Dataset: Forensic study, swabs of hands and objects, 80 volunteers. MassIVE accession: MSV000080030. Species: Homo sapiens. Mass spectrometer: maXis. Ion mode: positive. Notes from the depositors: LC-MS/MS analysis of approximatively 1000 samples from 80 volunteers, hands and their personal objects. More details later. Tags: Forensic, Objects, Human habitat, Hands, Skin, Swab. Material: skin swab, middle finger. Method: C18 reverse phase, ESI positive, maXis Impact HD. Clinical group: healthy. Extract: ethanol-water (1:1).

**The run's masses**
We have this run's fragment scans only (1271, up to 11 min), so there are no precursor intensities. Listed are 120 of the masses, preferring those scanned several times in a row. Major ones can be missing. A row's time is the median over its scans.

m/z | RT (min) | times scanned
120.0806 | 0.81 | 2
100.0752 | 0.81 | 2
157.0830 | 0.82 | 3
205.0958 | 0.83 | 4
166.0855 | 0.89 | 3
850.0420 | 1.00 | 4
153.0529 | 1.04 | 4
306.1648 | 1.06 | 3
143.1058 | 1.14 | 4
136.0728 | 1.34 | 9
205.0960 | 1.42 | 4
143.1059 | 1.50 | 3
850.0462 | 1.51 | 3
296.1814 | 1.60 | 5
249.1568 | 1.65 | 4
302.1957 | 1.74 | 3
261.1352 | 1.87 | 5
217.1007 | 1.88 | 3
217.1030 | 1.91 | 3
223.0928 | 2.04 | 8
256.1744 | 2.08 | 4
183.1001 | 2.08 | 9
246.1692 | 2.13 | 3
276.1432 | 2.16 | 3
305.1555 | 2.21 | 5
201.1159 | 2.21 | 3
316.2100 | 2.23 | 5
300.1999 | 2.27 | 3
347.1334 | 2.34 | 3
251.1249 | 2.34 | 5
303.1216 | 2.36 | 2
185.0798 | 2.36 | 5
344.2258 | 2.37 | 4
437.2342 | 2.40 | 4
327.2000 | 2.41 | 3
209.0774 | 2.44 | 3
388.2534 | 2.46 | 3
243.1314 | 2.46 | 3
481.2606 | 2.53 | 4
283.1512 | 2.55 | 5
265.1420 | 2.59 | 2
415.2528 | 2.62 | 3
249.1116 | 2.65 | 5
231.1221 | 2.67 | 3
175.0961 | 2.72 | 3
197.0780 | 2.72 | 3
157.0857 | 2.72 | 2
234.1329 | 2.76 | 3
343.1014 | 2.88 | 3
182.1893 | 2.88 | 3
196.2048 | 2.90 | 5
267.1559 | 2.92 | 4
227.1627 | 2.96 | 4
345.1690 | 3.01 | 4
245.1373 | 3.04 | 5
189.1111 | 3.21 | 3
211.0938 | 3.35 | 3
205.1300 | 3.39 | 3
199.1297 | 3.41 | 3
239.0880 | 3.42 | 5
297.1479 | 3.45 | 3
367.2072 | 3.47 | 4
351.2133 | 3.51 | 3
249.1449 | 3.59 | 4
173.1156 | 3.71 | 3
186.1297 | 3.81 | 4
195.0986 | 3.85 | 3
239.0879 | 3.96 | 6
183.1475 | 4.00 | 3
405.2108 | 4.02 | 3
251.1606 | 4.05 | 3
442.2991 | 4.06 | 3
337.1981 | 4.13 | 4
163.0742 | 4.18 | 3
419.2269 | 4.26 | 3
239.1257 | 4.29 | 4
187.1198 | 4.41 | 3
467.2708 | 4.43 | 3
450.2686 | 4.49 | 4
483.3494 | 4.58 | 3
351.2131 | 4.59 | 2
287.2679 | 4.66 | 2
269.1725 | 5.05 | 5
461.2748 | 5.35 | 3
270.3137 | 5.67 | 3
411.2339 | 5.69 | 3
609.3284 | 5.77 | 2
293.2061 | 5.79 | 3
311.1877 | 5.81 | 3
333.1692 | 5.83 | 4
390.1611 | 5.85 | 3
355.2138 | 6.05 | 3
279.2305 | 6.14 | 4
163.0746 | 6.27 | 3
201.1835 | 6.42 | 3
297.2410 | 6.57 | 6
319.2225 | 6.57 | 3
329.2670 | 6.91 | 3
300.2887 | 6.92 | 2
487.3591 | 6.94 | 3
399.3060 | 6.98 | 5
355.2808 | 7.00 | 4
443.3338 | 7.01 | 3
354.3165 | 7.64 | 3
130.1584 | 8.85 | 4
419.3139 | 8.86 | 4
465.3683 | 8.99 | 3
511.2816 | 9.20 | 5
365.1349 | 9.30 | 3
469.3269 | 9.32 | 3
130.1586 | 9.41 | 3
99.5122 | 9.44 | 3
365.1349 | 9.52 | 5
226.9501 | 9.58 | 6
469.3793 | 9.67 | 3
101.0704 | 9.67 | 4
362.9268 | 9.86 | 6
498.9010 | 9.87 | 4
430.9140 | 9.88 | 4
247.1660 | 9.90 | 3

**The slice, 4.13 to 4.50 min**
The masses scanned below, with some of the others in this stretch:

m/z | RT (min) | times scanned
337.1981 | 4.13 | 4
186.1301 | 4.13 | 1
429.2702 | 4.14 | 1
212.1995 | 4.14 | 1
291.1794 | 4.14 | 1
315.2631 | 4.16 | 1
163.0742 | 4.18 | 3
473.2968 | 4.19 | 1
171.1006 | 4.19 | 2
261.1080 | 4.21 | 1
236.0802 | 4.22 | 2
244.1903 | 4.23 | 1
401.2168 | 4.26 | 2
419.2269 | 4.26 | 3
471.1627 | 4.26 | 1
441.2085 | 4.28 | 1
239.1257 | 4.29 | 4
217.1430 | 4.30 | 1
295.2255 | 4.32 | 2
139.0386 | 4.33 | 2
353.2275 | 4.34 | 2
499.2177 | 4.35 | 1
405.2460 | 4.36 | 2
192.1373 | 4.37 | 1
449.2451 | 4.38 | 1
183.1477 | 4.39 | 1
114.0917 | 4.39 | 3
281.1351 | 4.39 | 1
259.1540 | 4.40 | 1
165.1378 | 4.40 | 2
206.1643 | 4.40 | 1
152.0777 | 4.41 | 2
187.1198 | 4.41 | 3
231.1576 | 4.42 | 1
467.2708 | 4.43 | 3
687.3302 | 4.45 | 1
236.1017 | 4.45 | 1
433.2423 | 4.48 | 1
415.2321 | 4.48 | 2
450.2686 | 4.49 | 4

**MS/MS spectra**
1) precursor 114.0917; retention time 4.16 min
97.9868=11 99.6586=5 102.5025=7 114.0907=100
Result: Composition C6H12NO+; not identified further. A better scan would help confirm this.

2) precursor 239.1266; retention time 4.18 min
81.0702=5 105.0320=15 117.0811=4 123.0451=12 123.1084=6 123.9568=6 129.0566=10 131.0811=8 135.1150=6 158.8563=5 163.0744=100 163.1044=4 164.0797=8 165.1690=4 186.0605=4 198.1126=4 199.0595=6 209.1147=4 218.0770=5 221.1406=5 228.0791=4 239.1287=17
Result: Likely formula C13H18O4 ([M+H]+, ion C13H19O4+). (p = 0.79).
Assigned peaks: 81.0702: C6H9+; 105.0320: C7H5O+; 163.0744: C10H11O2+ loss of C3H8O2; 239.1287: precursor

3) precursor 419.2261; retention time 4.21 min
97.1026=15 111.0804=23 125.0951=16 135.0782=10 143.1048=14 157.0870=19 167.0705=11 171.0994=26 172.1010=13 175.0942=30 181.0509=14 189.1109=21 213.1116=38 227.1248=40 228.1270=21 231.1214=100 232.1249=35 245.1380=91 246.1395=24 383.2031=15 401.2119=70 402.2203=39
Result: Composition C20H35O9+; not identified further. A better scan would help confirm this.

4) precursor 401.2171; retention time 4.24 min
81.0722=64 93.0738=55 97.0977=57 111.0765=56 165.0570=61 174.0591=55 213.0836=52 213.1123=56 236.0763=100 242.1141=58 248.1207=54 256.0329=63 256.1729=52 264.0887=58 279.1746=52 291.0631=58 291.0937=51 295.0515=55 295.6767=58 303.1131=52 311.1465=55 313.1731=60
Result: Best ion formula, uncertain: C20H33O8+. Another ion of the same compound would help confirm this. Much of the strong signal is not assigned to this ion.

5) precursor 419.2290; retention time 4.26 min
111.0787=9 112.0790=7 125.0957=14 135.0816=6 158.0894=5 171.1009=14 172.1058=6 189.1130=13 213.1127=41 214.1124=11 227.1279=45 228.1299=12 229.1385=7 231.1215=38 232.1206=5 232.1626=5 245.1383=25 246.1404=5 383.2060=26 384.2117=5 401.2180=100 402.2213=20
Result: Best ion formula, uncertain: C20H35O9+.
Assigned peaks: 125.0957: C8H13O+; 171.1009: C9H15O3+; 213.1127: C11H17O4+; 227.1279: C12H19O4+; 231.1215: C11H19O5+; 245.1383: C12H21O5+; 383.2060: C20H31O7+ loss of 2 H2O; 401.2180: C20H33O8+ loss of H2O

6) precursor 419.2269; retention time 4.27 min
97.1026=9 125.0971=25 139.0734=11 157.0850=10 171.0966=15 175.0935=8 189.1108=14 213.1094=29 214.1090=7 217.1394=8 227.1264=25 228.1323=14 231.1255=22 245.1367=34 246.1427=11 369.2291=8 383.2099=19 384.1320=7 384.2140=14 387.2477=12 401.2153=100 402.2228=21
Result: Best ion formula, uncertain: C20H35O9+.
Assigned peaks: 157.0850: C8H13O3+; 189.1108: C9H17O4+; 227.1264: C12H19O4+; 245.1367: C12H21O5+; 384.2140: C20H32O7+•; 401.2153: C20H33O8+ loss of H2O; 402.2228: C20H34O8+•

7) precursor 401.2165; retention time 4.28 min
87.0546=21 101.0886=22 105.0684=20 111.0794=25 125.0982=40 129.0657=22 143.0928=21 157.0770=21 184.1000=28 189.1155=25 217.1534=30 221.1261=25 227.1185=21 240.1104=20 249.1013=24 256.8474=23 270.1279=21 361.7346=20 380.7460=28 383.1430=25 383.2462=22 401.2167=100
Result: Best ion formula, uncertain: C20H33O8+. Another ion of the same compound would help confirm this. Much of the strong signal is not assigned to this ion.

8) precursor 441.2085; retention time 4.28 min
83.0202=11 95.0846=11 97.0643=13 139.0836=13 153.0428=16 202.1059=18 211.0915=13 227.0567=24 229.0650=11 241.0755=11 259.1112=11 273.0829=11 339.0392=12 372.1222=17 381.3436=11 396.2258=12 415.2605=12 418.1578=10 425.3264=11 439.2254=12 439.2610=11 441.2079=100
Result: Best ion formula, uncertain: C20H34NaO9+. Another ion of the same compound would help confirm this. Much of the strong signal is not assigned to this ion.

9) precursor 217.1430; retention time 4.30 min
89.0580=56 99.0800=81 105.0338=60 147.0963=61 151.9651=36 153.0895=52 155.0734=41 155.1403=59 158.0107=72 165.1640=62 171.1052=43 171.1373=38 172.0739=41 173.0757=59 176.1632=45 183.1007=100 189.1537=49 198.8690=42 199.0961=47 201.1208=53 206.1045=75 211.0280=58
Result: Best ion formula, uncertain: C11H21O4+. Much of the strong signal is not assigned to this ion.

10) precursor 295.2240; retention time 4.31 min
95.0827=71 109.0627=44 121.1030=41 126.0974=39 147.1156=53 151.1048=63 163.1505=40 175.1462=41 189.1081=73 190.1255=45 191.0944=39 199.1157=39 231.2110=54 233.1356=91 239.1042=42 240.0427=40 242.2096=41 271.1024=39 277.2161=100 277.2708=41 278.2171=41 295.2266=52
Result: Composition C18H31O3+; not identified further. A better scan would help confirm this. Much of the strong signal is not assigned to this ion.

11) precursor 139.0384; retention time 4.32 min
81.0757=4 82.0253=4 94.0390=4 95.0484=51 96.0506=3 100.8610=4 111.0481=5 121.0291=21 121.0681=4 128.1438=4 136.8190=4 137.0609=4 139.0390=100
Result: Likely formula C7H6O3 ([M+H]+, ion C7H7O3+). (p = 0.89).
Structure candidates for C7H6O3 [M+H]+, most likely first: 4-Hydroxybenzoic acid, O=C(O)c1ccc(O)cc1, p=0.30; 3-hydroxybenzoic acid, O=C(O)c1cccc(O)c1, p=0.05; not listed, p=0.65
Assigned peaks: 95.0484: C6H7O+ loss of CO2; 121.0291: C7H5O2+ loss of H2O; 139.0390: precursor

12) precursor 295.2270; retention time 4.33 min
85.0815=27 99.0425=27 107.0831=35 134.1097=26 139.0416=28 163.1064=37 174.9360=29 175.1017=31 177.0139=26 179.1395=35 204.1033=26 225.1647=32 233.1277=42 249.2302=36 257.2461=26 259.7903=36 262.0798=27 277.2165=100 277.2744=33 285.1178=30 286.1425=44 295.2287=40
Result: Best ion formula, uncertain: C18H31O3+. Much of the strong signal is not assigned to this ion.

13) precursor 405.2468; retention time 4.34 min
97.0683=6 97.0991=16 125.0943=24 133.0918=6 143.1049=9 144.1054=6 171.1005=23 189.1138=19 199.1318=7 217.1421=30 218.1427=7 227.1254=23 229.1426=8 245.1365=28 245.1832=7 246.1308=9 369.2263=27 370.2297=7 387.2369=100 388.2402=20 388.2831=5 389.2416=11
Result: Best ion formula, uncertain: C20H37O8+.
Assigned peaks: 171.1005: C9H15O3+; 199.1318: C11H19O3+; 217.1421: C11H21O4+; 229.1426: C12H21O4+; 245.1365: C12H21O5+; 369.2263: C20H33O6+ loss of 2 H2O; 387.2369: C20H35O7+ loss of H2O

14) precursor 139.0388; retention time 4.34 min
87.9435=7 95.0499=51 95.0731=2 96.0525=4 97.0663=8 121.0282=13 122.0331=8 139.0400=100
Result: Likely formula C7H6O3 ([M+H]+, ion C7H7O3+). (p = 0.83). Class: Benzene and substituted derivatives. A better scan would help confirm this.
Structure candidates for C7H6O3 [M+H]+, most likely first: 4-Hydroxybenzoic acid, O=C(O)c1ccc(O)cc1, p=0.27; 3-hydroxybenzoic acid, O=C(O)c1cccc(O)c1, p=0.04; not listed, p=0.69
Assigned peaks: 95.0499: C6H7O+ loss of CO2; 121.0282: C7H5O2+ loss of H2O; 139.0400: precursor

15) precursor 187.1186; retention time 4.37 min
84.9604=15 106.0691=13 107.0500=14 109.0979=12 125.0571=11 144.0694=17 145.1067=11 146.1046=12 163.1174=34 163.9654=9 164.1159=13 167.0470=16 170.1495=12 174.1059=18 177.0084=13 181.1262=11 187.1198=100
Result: Best ion formula, uncertain: C10H16N2Na+. Another ion of the same compound would help confirm this. Much of the strong signal is not assigned to this ion.

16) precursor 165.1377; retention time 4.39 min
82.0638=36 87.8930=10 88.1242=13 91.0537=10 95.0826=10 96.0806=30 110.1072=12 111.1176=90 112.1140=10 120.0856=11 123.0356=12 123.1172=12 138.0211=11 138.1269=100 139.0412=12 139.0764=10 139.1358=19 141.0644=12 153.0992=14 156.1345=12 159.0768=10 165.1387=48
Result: Likely formula C10H16N2 ([M+H]+, ion C10H17N2+). A better scan would help confirm this. (p = 0.84).
Structure candidates for C10H16N2 [M+H]+, most likely first: 2,5-diisocyano-2,4-dimethylhexane, [C-]#[N+]C(C)C(C)CC(C)(C)[N+]#[C-], p=0.08; 1-isocyano-4-(isocyanomethyl)heptane, [C-]#[N+]CCCC(CCC)C[N+]#[C-], p=0.03; not listed, p=0.89
Assigned peaks: 82.0638: C5H8N+ loss of C5H9N; 91.0537: C7H7+ loss of C3H10N2; 96.0806: C6H10N+ loss of C4H7N; 111.1176: C8H15+ loss of C2H2N2; 123.1172: C9H15+ loss of CH2N2; 138.1269: C9H16N+ loss of HCN; 165.1387: precursor

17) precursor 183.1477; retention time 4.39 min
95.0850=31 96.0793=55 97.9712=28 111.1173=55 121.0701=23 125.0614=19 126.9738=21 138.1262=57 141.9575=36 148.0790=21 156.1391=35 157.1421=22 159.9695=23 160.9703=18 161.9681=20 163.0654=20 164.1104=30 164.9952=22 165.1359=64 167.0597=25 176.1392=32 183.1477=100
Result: Best ion formula, uncertain: C10H19N2O+. A better scan would help confirm this.

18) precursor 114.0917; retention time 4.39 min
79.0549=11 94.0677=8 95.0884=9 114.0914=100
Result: Composition C6H12NO+; not identified further. A better scan would help confirm this.

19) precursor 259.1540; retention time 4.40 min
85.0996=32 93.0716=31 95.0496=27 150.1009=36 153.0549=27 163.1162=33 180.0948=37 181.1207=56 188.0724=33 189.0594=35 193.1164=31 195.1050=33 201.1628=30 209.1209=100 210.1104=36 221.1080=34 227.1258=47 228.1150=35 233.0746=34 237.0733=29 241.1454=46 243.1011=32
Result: Fragments with one fitting formula: 95.0496 C6H7O+.

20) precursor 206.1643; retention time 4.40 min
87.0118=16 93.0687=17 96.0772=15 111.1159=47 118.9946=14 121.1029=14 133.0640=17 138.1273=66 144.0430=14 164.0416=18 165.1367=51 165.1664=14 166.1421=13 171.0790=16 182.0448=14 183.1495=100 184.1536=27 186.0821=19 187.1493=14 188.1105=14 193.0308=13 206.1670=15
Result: Best ion formula, uncertain: C12H20N3+. Another ion of the same compound would help confirm this. Much of the strong signal is not assigned to this ion.

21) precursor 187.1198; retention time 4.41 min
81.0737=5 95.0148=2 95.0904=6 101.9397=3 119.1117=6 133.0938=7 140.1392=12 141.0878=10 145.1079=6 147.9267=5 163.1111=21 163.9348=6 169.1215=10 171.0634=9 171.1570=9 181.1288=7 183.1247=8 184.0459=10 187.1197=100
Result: Comes out with scan 16, and together they fit one molecule, C10H16N2, as [M+H]+ there and [M+Na]+ here. So this ion is probably C10H16N2Na+.

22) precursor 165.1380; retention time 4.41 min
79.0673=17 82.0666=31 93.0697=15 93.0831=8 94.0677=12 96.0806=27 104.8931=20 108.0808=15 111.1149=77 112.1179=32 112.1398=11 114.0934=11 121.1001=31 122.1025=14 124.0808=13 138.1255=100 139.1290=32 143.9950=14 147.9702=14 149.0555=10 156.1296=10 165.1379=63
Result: Composition C10H17N2+; not identified further. A better scan would help confirm this. Much of the strong signal is not assigned to this ion.

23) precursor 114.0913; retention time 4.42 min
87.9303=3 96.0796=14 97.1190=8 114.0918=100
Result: Likely formula C6H11NO ([M+H]+, ion C6H12NO+). (p = 0.86).
Assigned peaks: 96.0796: C6H10N+ loss of H2O; 114.0918: precursor

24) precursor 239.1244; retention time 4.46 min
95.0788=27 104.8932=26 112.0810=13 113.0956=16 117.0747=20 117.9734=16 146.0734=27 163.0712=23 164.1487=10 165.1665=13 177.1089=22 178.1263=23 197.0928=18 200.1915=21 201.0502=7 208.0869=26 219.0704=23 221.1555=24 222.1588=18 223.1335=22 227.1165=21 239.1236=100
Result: Best ion formula, uncertain: C11H20NaO4+. Another ion of the same compound would help confirm this. Much of the strong signal is not assigned to this ion.

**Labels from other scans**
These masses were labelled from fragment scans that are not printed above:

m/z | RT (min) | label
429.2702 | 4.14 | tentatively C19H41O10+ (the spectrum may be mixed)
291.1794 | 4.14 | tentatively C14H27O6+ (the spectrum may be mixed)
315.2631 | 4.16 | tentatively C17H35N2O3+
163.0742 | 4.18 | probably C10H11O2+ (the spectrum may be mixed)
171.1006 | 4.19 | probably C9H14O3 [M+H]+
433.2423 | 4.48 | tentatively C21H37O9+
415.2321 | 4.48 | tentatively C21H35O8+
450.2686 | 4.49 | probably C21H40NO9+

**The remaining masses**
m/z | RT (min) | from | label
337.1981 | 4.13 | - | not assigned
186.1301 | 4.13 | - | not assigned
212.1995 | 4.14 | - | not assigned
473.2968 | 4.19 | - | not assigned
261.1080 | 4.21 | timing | probably [M+Na]+ of the molecule that gives 239.1257 (C13H18O4)
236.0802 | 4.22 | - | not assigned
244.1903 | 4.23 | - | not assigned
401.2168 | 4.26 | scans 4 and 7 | tentatively C20H33O8+ (the spectrum may be mixed)
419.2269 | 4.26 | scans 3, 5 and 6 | probably C20H35O9+
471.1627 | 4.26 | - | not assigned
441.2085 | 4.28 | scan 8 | tentatively C20H34NaO9+ (the spectrum may be mixed)
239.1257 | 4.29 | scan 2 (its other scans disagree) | probably C13H18O4 [M+H]+
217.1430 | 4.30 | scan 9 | tentatively C11H21O4+ (the spectrum may be mixed)
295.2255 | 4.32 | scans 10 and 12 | probably C18H31O3+ (the spectrum may be mixed)
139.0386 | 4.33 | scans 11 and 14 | probably C7H6O3 [M+H]+
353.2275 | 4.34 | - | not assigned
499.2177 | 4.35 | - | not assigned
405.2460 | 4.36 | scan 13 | tentatively C20H37O8+
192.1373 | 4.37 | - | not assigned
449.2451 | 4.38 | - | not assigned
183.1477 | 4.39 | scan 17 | tentatively C10H19N2O+
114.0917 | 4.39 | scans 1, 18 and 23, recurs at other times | probably C6H11NO [M+H]+ (perhaps background, or a peak's tail)
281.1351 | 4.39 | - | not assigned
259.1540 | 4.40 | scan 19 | not assigned
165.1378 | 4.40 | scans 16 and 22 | probably C10H16N2 [M+H]+
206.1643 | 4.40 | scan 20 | tentatively C12H20N3+ (the spectrum may be mixed)
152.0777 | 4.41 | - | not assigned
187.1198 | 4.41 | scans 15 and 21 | tentatively C10H16N2Na+ (the spectrum may be mixed)
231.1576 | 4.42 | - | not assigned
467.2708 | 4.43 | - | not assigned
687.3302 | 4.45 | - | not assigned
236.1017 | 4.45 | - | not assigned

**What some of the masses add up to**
- At 4.29 min, 2 masses probably come from one molecule, C13H18O4: 239.1257 [M+H]+ and 261.1080 [M+Na]+.